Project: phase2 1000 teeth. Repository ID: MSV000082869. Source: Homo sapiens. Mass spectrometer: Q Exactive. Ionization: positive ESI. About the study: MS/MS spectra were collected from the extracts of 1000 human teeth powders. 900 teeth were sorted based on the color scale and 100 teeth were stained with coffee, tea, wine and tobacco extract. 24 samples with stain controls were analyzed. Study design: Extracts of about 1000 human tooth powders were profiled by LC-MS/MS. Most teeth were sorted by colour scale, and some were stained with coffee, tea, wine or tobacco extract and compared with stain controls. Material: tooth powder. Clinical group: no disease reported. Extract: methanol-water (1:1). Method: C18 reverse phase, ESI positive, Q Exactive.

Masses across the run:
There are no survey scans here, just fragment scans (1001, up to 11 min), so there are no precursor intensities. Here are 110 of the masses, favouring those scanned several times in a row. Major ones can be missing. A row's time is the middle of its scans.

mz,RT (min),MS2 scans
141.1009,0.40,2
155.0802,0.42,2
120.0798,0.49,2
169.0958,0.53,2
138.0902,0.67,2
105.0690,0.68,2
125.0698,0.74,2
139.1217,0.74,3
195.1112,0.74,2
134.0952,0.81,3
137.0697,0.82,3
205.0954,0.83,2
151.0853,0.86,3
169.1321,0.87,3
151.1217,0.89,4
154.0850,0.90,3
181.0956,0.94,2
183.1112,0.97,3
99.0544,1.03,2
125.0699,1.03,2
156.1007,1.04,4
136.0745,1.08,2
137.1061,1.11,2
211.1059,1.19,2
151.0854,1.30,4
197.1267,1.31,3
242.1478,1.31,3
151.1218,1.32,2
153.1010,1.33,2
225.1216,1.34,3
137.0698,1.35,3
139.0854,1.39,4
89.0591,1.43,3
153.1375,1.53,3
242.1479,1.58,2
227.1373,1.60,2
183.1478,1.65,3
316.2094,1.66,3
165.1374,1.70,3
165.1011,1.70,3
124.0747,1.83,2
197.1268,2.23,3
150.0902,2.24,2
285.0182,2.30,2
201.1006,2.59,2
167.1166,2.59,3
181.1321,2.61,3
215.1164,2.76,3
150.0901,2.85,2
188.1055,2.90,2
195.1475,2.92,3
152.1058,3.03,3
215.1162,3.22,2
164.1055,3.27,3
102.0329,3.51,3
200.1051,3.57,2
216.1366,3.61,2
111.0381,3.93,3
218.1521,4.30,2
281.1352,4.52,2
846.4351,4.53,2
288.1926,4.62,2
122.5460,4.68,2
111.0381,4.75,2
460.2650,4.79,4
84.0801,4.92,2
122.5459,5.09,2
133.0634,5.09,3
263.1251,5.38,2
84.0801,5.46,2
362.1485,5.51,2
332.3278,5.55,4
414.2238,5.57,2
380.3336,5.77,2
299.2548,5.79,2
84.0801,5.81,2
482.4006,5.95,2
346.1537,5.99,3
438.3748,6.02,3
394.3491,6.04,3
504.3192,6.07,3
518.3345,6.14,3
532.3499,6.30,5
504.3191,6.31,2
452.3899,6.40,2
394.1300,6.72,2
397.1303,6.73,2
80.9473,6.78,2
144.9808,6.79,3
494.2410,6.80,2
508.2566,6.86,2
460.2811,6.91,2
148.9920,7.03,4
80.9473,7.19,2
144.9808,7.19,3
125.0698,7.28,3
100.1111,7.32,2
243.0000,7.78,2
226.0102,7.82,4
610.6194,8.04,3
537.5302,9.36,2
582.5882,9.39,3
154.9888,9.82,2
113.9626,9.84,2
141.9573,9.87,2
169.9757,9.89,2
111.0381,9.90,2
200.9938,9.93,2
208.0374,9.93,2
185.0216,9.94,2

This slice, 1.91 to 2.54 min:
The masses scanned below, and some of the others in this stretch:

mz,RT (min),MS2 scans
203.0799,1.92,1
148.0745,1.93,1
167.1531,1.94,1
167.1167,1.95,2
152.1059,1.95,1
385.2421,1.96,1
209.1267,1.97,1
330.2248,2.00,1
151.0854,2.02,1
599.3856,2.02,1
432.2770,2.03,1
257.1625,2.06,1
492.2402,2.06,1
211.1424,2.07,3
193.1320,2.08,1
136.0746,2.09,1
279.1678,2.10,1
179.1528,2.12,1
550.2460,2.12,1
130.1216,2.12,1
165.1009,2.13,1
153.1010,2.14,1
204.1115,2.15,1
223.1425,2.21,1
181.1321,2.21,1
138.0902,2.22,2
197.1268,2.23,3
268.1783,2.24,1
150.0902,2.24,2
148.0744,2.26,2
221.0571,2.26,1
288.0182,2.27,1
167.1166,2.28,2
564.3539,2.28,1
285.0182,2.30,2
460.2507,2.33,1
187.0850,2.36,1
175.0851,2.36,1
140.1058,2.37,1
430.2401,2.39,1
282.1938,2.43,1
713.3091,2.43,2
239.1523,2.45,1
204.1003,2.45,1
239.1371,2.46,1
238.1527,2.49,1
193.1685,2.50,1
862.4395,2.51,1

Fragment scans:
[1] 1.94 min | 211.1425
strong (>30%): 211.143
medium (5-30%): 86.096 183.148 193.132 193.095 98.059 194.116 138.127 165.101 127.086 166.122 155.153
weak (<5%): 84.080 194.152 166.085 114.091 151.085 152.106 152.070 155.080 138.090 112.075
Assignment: Likely formula C11H18N2O2 ([M+H]+, ion C11H19N2O2+).
Fragment ions: m/z 84.080 C5H10N+ | m/z 86.096 C5H12N+ | m/z 98.059 C5H8NO+ | m/z 112.075 C6H10NO+ (C5H9NO lost) | m/z 114.091 C6H12NO+ (C5H7NO lost) | m/z 127.086 C6H11N2O+ (C5H8O lost) | m/z 138.090 C8H12NO+ (C3H7NO lost) | m/z 138.127 C9H16N+ (C2H3NO2 lost) | m/z 151.085 C8H11N2O+ (C3H8O lost) | m/z 152.070 C8H10NO2+ (C3H9N lost) | m/z 152.106 C9H14NO+ (C2H5NO lost) | m/z 155.080 C7H11N2O2+ (C4H8 lost) | m/z 155.153 C9H19N2+ (C2O2 lost) | m/z 165.101 C9H13N2O+ (C2H6O lost) | m/z 166.085 C9H12NO2+ (C2H7N lost) | m/z 166.122 C10H16NO+ (CH3NO lost) | m/z 183.148 C10H19N2O+ (CO lost) | m/z 193.132 C11H17N2O+ (H2O lost) | m/z 194.116 C11H16NO2+ (NH3 lost) | m/z 211.143 C11H19N2O2+ (precursor)

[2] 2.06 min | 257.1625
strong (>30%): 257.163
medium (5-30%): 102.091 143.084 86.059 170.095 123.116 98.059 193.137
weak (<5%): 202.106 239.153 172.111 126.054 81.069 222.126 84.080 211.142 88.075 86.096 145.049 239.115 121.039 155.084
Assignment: Formula only (level 4): C16H20N2O, [M+H]+.
Fragment ions: m/z 81.069 C6H9+ | m/z 84.080 C5H10N+ | m/z 86.059 C4H8NO+ | m/z 86.096 C5H12N+ | m/z 88.075 C4H10NO+ | m/z 98.059 C5H8NO+ | m/z 102.091 C5H12NO+ | m/z 121.039 C6H5N2O+ | m/z 123.116 C9H15+ | m/z 143.084 C11H11+ | m/z 155.084 C12H11+ | m/z 170.095 C12H12N+ (C4H9NO lost) | m/z 172.111 C12H14N+ (C4H7NO lost) | m/z 222.126 C16H16N+ (H2O + NH3 lost) | m/z 257.163 C16H21N2O+ (precursor)

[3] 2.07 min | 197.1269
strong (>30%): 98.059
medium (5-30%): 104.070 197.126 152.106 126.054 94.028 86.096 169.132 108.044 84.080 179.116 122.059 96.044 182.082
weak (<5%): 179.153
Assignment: Composition C10H17N2O2+; not identified further.
Fragment ions: m/z 84.080 C5H10N+ | m/z 86.096 C5H12N+ | m/z 94.028 C5H4NO+ | m/z 96.044 C5H6NO+ | m/z 98.059 C5H8NO+ (C5H9NO lost) | m/z 104.070 C4H10NO2+ (C6H7N lost) | m/z 108.044 C6H6NO+ (C4H11NO lost) | m/z 122.059 C7H8NO+ (C3H9NO lost) | m/z 126.054 C6H8NO2+ (C4H9N lost) | m/z 152.106 C9H14NO+ (CH3NO lost) | m/z 169.132 C9H17N2O+ (CO lost) | m/z 179.116 C10H15N2O+ (H2O lost) | m/z 197.126 C10H17N2O2+ (precursor)

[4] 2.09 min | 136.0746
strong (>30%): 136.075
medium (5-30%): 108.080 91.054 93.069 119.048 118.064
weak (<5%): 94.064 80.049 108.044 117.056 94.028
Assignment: Composition C8H10NO+; not identified further.
Fragment ions: m/z 80.049 C5H6N+ (C3H4O lost) | m/z 91.054 C7H7+ (CH3NO lost) | m/z 93.069 C7H9+ (HNCO lost) | m/z 94.028 C5H4NO+ (C3H6 lost) | m/z 94.064 C6H8N+ (C2H2O lost) | m/z 108.044 C6H6NO+ (C2H4 lost) | m/z 108.080 C7H10N+ (CO lost) | m/z 118.064 C8H8N+ (H2O lost) | m/z 119.048 C8H7O+ (NH3 lost) | m/z 136.075 C8H10NO+ (precursor)

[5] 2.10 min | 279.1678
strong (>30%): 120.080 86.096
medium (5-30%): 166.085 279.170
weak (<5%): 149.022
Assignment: Neutral formula C15H22N2O3 ([M+H]+); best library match H-Leu-Phe-OH, SMILES CC(C)CC(N)C(=O)NC(Cc1ccccc1)C(=O)O. Isomers are not excluded.
Fragment ions: m/z 86.096 C5H12N+ | m/z 120.080 C8H10N+ | m/z 166.085 C9H12NO2+ | m/z 279.170 C15H23N2O3+ (precursor)

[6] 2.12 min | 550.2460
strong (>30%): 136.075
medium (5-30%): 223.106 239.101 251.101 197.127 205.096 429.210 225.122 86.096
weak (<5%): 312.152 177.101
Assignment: Likely formula C25H35N5O9 ([M+H]+, ion C25H36N5O9+).
Fragment ions: m/z 86.096 C5H12N+ | m/z 136.075 C8H10NO+ | m/z 177.101 C10H13N2O+ | m/z 197.127 C10H17N2O2+ | m/z 205.096 C11H13N2O2+ | m/z 223.106 C11H15N2O3+ | m/z 225.122 C11H17N2O3+ | m/z 239.101 C11H15N2O4+ | m/z 251.101 C12H15N2O4+ | m/z 312.152 C14H22N3O5+
Chance of each structure for C25H35N5O9 [M+H]+: 0.12 CC(C)CC(NC(=O)C1CCC(=O)N1)C(=O)NC(CO)C(=O)NC(Cc1ccc(O)cc1)C(=O)NCC(=O)O (in silico) | 0.04 CCC(C)C(NC(=O)C1CCC(=O)N1)C(=O)NC(CO)C(=O)NC(Cc1ccc(O)cc1)C(=O)NCC(=O)O (in silico) | 0.84 other

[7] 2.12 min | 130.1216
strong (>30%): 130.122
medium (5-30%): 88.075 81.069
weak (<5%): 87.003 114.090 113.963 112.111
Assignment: Likely formula C7H15NO ([M+H]+, ion C7H16NO+).
Fragment ions: m/z 81.069 C6H9+ | m/z 88.075 C4H10NO+ (C3H6 lost) | m/z 112.111 C7H14N+ (H2O lost) | m/z 114.090 C6H12NO+ (CH4 lost) | m/z 130.122 C7H16NO+ (precursor)

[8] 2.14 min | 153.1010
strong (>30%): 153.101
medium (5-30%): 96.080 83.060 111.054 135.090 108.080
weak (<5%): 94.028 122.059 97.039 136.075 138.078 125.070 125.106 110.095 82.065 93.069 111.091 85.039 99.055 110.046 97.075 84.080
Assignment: Composition C8H13N2O+; not identified further.
Fragment ions: m/z 82.065 C5H8N+ (C3H5NO lost) | m/z 83.060 C4H7N2+ (C4H6O lost) | m/z 84.080 C5H10N+ (C3H3NO lost) | m/z 85.039 C3H5N2O+ (C5H8 lost) | m/z 93.069 C7H9+ (CH4N2O lost) | m/z 94.028 C5H4NO+ (C3H9N lost) | m/z 96.080 C6H10N+ (C2H3NO lost) | m/z 97.039 C4H5N2O+ (C4H8 lost) | m/z 97.075 C5H9N2+ (C3H4O lost) | m/z 99.055 C4H7N2O+ (C4H6 lost) | m/z 108.080 C7H10N+ (CH3NO lost) | m/z 110.095 C7H12N+ (HNCO lost) | m/z 111.054 C5H7N2O+ (C3H6 lost) | m/z 111.091 C6H11N2+ (C2H2O lost) | m/z 122.059 C7H8NO+ (CH5N lost) | m/z 125.070 C6H9N2O+ (C2H4 lost) | m/z 125.106 C7H13N2+ (CO lost) | m/z 135.090 C8H11N2+ (H2O lost) | m/z 136.075 C8H10NO+ (NH3 lost) | m/z 138.078 C7H10N2O+• | m/z 153.101 C8H13N2O+ (precursor)

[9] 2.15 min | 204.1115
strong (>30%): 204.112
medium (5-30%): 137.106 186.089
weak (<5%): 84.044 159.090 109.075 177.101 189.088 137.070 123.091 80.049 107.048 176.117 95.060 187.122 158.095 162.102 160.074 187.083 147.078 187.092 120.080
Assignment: Composition C11H14N3O+; not identified further.
Fragment ions: m/z 80.049 C5H6N+ | m/z 84.044 C4H6NO+ | m/z 95.060 C5H7N2+ | m/z 107.048 C7H7O+ (C4H7N3 lost) | m/z 109.075 C6H9N2+ (C5H5NO lost) | m/z 120.080 C8H10N+ (C3H4N2O lost) | m/z 123.091 C7H11N2+ (C4H3NO lost) | m/z 137.070 C7H9N2O+ (C4H5N lost) | m/z 137.106 C8H13N2+ (C3HNO lost) | m/z 159.090 C10H11N2+ (CH3NO lost) | m/z 160.074 C10H10NO+ (CH4N2 lost) | m/z 162.102 C9H12N3+ (C2H2O lost) | m/z 176.117 C10H14N3+ (CO lost) | m/z 177.101 C10H13N2O+ (HCN lost) | m/z 189.088 C10H11N3O+• | m/z 204.112 C11H14N3O+ (precursor)

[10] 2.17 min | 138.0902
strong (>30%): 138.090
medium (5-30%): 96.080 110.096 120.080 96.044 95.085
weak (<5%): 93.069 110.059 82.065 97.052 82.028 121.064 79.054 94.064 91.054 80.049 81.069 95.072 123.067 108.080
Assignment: Composition C8H12NO+; not identified further.
Fragment ions: m/z 79.054 C6H7+ (C2H5NO lost) | m/z 80.049 C5H6N+ (C3H6O lost) | m/z 81.069 C6H9+ (C2H3NO lost) | m/z 82.028 C4H4NO+ (C4H8 lost) | m/z 82.065 C5H8N+ (C3H4O lost) | m/z 91.054 C7H7+ (CH5NO lost) | m/z 93.069 C7H9+ (CH3NO lost) | m/z 94.064 C6H8N+ (C2H4O lost) | m/z 95.085 C7H11+ (HNCO lost) | m/z 96.044 C5H6NO+ (C3H6 lost) | m/z 96.080 C6H10N+ (C2H2O lost) | m/z 108.080 C7H10N+ (CH2O lost) | m/z 110.059 C6H8NO+ (C2H4 lost) | m/z 110.096 C7H12N+ (CO lost) | m/z 120.080 C8H10N+ (H2O lost) | m/z 121.064 C8H9O+ (NH3 lost) | m/z 138.090 C8H12NO+ (precursor)
Chance of each structure for C8H11NO [M+H]+: 0.06 1-prop-2-enyl-3,4-dihydropyridin-2-one, C=CCN1C=CCCC1=O | 0.05 5-methylidene-1-prop-2-enylpyrrolidin-2-one, C=CCN1C(=C)CCC1=O | 0.89 other

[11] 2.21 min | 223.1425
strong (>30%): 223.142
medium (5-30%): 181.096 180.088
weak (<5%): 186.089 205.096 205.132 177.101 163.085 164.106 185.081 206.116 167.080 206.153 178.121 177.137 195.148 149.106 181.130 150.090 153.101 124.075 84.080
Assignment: Composition C12H19N2O2+; not identified further.
Fragment ions: m/z 84.080 C5H10N+ | m/z 124.075 C7H10NO+ (C5H9NO lost) | m/z 149.106 C9H13N2+ (C3H6O2 lost) | m/z 150.090 C9H12NO+ (C3H7NO lost) | m/z 153.101 C8H13N2O+ (C4H6O lost) | m/z 163.085 C9H11N2O+ (C3H8O lost) | m/z 164.106 C10H14NO+ (C2H5NO lost) | m/z 167.080 C8H11N2O2+ (C4H8 lost) | m/z 177.101 C10H13N2O+ (C2H6O lost) | m/z 177.137 C11H17N2+ (CH2O2 lost) | m/z 178.121 C11H16NO+ (CH3NO lost) | m/z 180.088 C9H12N2O2+• | m/z 181.096 C9H13N2O2+ (C3H6 lost) | m/z 195.148 C11H19N2O+ (CO lost) | m/z 205.132 C12H17N2O+ (H2O lost) | m/z 206.116 C12H16NO2+ (NH3 lost) | m/z 223.142 C12H19N2O2+ (precursor)

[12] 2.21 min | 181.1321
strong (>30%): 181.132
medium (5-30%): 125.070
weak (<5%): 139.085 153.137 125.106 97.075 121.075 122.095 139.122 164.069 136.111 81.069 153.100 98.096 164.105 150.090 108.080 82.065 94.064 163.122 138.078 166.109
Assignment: Composition C10H17N2O+; not identified further.
Fragment ions: m/z 81.069 C6H9+ | m/z 82.065 C5H8N+ (C5H9NO lost) | m/z 94.064 C6H8N+ (C4H9NO lost) | m/z 97.075 C5H9N2+ (C5H8O lost) | m/z 98.096 C6H12N+ (C4H5NO lost) | m/z 108.080 C7H10N+ (C3H7NO lost) | m/z 121.075 C7H9N2+ (C3H8O lost) | m/z 122.095 C8H12N+ (C2H5NO lost) | m/z 125.070 C6H9N2O+ (C4H8 lost) | m/z 125.106 C7H13N2+ (C3H4O lost) | m/z 136.111 C9H14N+ (CH3NO lost) | m/z 138.078 C7H10N2O+• | m/z 139.085 C7H11N2O+ (C3H6 lost) | m/z 139.122 C8H15N2+ (C2H2O lost) | m/z 150.090 C9H12NO+ (CH5N lost) | m/z 153.100 C8H13N2O+ (C2H4 lost) | m/z 153.137 C9H17N2+ (CO lost) | m/z 163.122 C10H15N2+ (H2O lost) | m/z 164.105 C10H14NO+ (NH3 lost) | m/z 166.109 C9H14N2O+• | m/z 181.132 C10H17N2O+ (precursor)

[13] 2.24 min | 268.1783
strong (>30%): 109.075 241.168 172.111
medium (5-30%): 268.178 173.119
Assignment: Composition C17H22N3+; not identified further.
Fragment ions: m/z 109.075 C6H9N2+ | m/z 172.111 C12H14N+ (C5H8N2 lost) | m/z 173.119 C12H15N+• | m/z 241.168 C16H21N2+ (HCN lost) | m/z 268.178 C17H22N3+ (precursor)

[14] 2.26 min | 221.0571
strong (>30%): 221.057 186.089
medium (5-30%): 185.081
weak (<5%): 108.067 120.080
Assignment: Likely formula C10H9ClN4 ([M+H]+, ion C10H10ClN4+).
Fragment ions: m/z 120.080 C8H10N+ | m/z 185.081 C10H9N4+ (HCl lost) | m/z 186.089 C10H10N4+• | m/z 221.057 C10H10ClN4+ (precursor)
Chance of each structure for C10H9ClN4 [M+H]+: 0.22 4-N-(6-chloropyridazin-3-yl)benzene-1,4-diamine, Nc1ccc(Nc2ccc(Cl)nn2)cc1 | 0.04 4-N-(5-chloropyrimidin-2-yl)benzene-1,4-diamine, Nc1ccc(Nc2ncc(Cl)cn2)cc1 | 0.03 Nc1ccc(Nc2nccc(Cl)n2)cc1 (in silico) | 0.71 other

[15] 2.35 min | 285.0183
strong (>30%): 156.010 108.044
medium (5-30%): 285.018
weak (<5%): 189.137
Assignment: Level 2: Sulfachloropyridazine | C10H9ClN4O2S | [M+H]+ | c1(S(=O)(=O)Nc2ccc(Cl)nn2)ccc(N)cc1.
Fragment ions: m/z 108.044 C6H6NO+ | m/z 156.010 C6H6NO2S+ (*S(=O)(=O)c1ccc(N)cc1) | m/z 285.018 C10H10ClN4O2S+ (precursor)

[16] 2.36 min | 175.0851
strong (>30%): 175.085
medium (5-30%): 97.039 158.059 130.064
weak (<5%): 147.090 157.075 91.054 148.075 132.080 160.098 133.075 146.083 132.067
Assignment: Likely formula C10H10N2O ([M+H]+, ion C10H11N2O+).
Fragment ions: m/z 91.054 C7H7+ (C3H4N2O lost) | m/z 97.039 C4H5N2O+ (C6H6 lost) | m/z 130.064 C9H8N+ (CH3NO lost) | m/z 132.080 C9H10N+ (HNCO lost) | m/z 133.075 C8H9N2+ (C2H2O lost) | m/z 147.090 C9H11N2+ (CO lost) | m/z 148.075 C9H10NO+ (HCN lost) | m/z 157.075 C10H9N2+ (H2O lost) | m/z 158.059 C10H8NO+ (NH3 lost) | m/z 175.085 C10H11N2O+ (precursor)

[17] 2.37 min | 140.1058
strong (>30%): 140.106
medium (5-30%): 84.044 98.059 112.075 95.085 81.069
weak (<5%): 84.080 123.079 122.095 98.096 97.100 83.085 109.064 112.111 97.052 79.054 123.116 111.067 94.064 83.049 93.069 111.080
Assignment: Composition C8H14NO+; not identified further.
Fragment ions: m/z 79.054 C6H7+ (C2H7NO lost) | m/z 81.069 C6H9+ (C2H5NO lost) | m/z 83.049 C5H7O+ (C3H7N lost) | m/z 83.085 C6H11+ (C2H3NO lost) | m/z 84.044 C4H6NO+ (C4H8 lost) | m/z 84.080 C5H10N+ (C3H4O lost) | m/z 93.069 C7H9+ (CH5NO lost) | m/z 94.064 C6H8N+ (C2H6O lost) | m/z 95.085 C7H11+ (CH3NO lost) | m/z 97.100 C7H13+ (HNCO lost) | m/z 98.059 C5H8NO+ (C3H6 lost) | m/z 98.096 C6H12N+ (C2H2O lost) | m/z 109.064 C7H9O+ (CH5N lost) | m/z 111.080 C7H11O+ (CH3N lost) | m/z 112.075 C6H10NO+ (C2H4 lost) | m/z 112.111 C7H14N+ (CO lost) | m/z 122.095 C8H12N+ (H2O lost) | m/z 123.079 C8H11O+ (NH3 lost) | m/z 140.106 C8H14NO+ (precursor)

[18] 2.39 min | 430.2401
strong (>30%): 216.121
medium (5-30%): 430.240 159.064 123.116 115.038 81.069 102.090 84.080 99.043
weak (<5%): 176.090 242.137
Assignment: Composition C21H36NO8+; not identified further.
Fragment ions: m/z 81.069 C6H9+ | m/z 84.080 C5H10N+ | m/z 99.043 C5H7O2+ | m/z 102.090 C5H12NO+ | m/z 115.038 C5H7O3+ | m/z 123.116 C9H15+ | m/z 159.064 C7H11O4+ | m/z 176.090 C7H14NO4+ | m/z 216.121 C10H18NO4+ | m/z 242.137 C12H20NO4+ | m/z 430.240 C21H36NO8+ (precursor)

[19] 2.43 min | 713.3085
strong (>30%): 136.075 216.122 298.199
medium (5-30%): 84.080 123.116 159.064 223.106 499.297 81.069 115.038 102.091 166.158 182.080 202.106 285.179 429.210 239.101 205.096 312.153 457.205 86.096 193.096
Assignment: Likely formula C34H44N6O11 ([M+H]+, ion C34H45N6O11+).
Fragment ions: m/z 81.069 C6H9+ | m/z 84.080 C5H10N+ | m/z 86.096 C5H12N+ | m/z 102.091 C5H12NO+ | m/z 115.038 C5H7O3+ | m/z 123.116 C9H15+ | m/z 136.075 C8H10NO+ | m/z 159.064 C7H11O4+ | m/z 166.158 C11H20N+ | m/z 182.080 C9H12NO3+ | m/z 193.096 C10H13N2O2+ | m/z 202.106 C9H16NO4+ | m/z 205.096 C11H13N2O2+ | m/z 216.122 C10H18NO4+ | m/z 223.106 C11H15N2O3+ | m/z 239.101 C11H15N2O4+ | m/z 285.179 C14H25N2O4+ | m/z 298.199 C16H28NO4+ | m/z 312.153 C14H22N3O5+
Chance of each structure for C34H44N6O11 [M+H]+: 0.14 CC(C)CC(NC(=O)C1CCC(=O)N1)C(=O)NC(CO)C(=O)NC(Cc1ccc(O)cc1)C(=O)NCC(=O)NC(Cc1ccc(O)cc1)C(=O)O (in silico) | 0.04 CCC(C)C(NC(=O)C1CCC(=O)N1)C(=O)NC(CO)C(=O)NC(Cc1ccc(O)cc1)C(=O)NCC(=O)NC(Cc1ccc(O)cc1)C(=O)O (in silico) | 0.82 other

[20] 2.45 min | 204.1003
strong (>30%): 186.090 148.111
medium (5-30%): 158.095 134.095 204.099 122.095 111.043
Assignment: Likely formula C12H13NO2 ([M+H]+, ion C12H14NO2+).
Fragment ions: m/z 111.043 C6H7O2+ (C6H7N lost) | m/z 122.095 C8H12N+ (C4H2O2 lost) | m/z 134.095 C9H12N+ (C3H2O2 lost) | m/z 148.111 C10H14N+ (C2O2 lost) | m/z 158.095 C11H12N+ (CH2O2 lost) | m/z 186.090 C12H12NO+ (H2O lost) | m/z 204.099 C12H14NO2+ (precursor)

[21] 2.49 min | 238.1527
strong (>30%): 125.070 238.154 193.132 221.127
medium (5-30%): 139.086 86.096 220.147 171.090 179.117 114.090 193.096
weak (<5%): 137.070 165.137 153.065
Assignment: Composition C12H20N3O2+; not identified further.
Fragment ions: m/z 86.096 C5H12N+ | m/z 114.090 C6H12NO+ | m/z 125.070 C6H9N2O+ | m/z 137.070 C7H9N2O+ | m/z 139.086 C7H11N2O+ (C5H9NO lost) | m/z 153.065 C7H9N2O2+ (C5H11N lost) | m/z 165.137 C10H17N2+ (C2H3NO2 lost) | m/z 171.090 C11H11N2+ | m/z 179.117 C10H15N2O+ (C2H5NO lost) | m/z 193.096 C10H13N2O2+ (C2H7N lost) | m/z 193.132 C11H17N2O+ (CH3NO lost) | m/z 221.127 C12H17N2O2+ (NH3 lost) | m/z 238.154 C12H20N3O2+ (precursor)

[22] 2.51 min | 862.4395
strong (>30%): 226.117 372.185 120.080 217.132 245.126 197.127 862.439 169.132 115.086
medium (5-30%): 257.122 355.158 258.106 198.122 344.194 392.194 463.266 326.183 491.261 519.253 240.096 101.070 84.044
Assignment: Likely formula C43H59N9O10 ([M+H]+, ion C43H60N9O10+).
Fragment ions: m/z 84.044 C4H6NO+ | m/z 101.070 C4H9N2O+ | m/z 115.086 C5H11N2O+ | m/z 120.080 C8H10N+ | m/z 169.132 C9H17N2O+ | m/z 197.127 C10H17N2O2+ | m/z 198.122 C9H16N3O2+ | m/z 217.132 C13H17N2O+ | m/z 226.117 C10H16N3O3+ | m/z 240.096 C10H14N3O4+ | m/z 245.126 C14H17N2O2+ | m/z 257.122 C10H17N4O4+ | m/z 258.106 C10H16N3O5+ | m/z 326.183 C19H24N3O2+ | m/z 344.194 C19H26N3O3+ | m/z 392.194 C23H26N3O3+ | m/z 519.253 C24H35N6O7+ | m/z 862.439 C43H60N9O10+ (precursor)
Chance of each structure for C43H59N9O10 [M+H]+: 0.21 CC(C)C(N)C(=O)N1CCCC1C(=O)NC(Cc1ccccc1)C(=O)NC(Cc1ccccc1)C(=O)N1CCCC1C(=O)NC(CCC(N)=O)C(=O)NC(CCC(N)=O)C(=O)O (in silico) | 0.79 other

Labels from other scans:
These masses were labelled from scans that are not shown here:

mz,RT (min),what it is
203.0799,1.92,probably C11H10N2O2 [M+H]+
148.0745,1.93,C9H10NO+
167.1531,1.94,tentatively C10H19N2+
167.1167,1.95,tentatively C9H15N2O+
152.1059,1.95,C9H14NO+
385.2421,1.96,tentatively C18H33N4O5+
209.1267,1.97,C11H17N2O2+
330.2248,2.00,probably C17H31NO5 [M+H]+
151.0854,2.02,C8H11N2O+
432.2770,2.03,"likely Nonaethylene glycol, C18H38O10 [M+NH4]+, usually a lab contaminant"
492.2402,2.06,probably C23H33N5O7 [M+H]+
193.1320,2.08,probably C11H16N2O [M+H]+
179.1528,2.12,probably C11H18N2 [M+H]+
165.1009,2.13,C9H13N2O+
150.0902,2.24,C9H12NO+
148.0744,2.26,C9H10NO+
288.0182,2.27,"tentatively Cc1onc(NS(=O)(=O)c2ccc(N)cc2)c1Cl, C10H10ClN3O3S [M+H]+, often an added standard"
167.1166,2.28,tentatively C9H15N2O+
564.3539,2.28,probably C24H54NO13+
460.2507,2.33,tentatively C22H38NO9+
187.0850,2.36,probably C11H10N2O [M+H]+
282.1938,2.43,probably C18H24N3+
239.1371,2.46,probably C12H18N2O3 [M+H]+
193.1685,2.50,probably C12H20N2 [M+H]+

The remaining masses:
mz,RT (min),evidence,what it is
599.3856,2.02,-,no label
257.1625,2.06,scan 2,probably C16H20N2O [M+H]+
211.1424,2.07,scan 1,probably C11H18N2O2 [M+H]+
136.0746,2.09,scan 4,C8H10NO+
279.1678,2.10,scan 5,"putatively H-Leu-Phe-OH or an isomer, C15H22N2O3 [M+H]+"
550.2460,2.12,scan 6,probably C25H35N5O9 [M+H]+
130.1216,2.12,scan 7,probably C7H15NO [M+H]+
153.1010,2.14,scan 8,C8H13N2O+
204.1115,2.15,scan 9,C11H14N3O+
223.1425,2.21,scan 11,C12H19N2O2+
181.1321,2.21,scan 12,C10H17N2O+
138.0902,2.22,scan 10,C8H12NO+
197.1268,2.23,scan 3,C10H17N2O2+
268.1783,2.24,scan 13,C17H22N3+
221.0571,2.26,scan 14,probably C10H9ClN4 [M+H]+
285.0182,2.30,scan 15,"putatively Sulfachloropyridazine, C10H9ClN4O2S [M+H]+, often an added standard"
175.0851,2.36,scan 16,probably C10H10N2O [M+H]+
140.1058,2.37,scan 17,C8H14NO+
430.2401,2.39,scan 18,C21H36NO8+
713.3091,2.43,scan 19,probably C34H44N6O11 [M+H]+
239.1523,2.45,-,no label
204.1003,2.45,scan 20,probably C12H13NO2 [M+H]+
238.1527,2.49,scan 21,C12H20N3O2+
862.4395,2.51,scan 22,probably C43H59N9O10 [M+H]+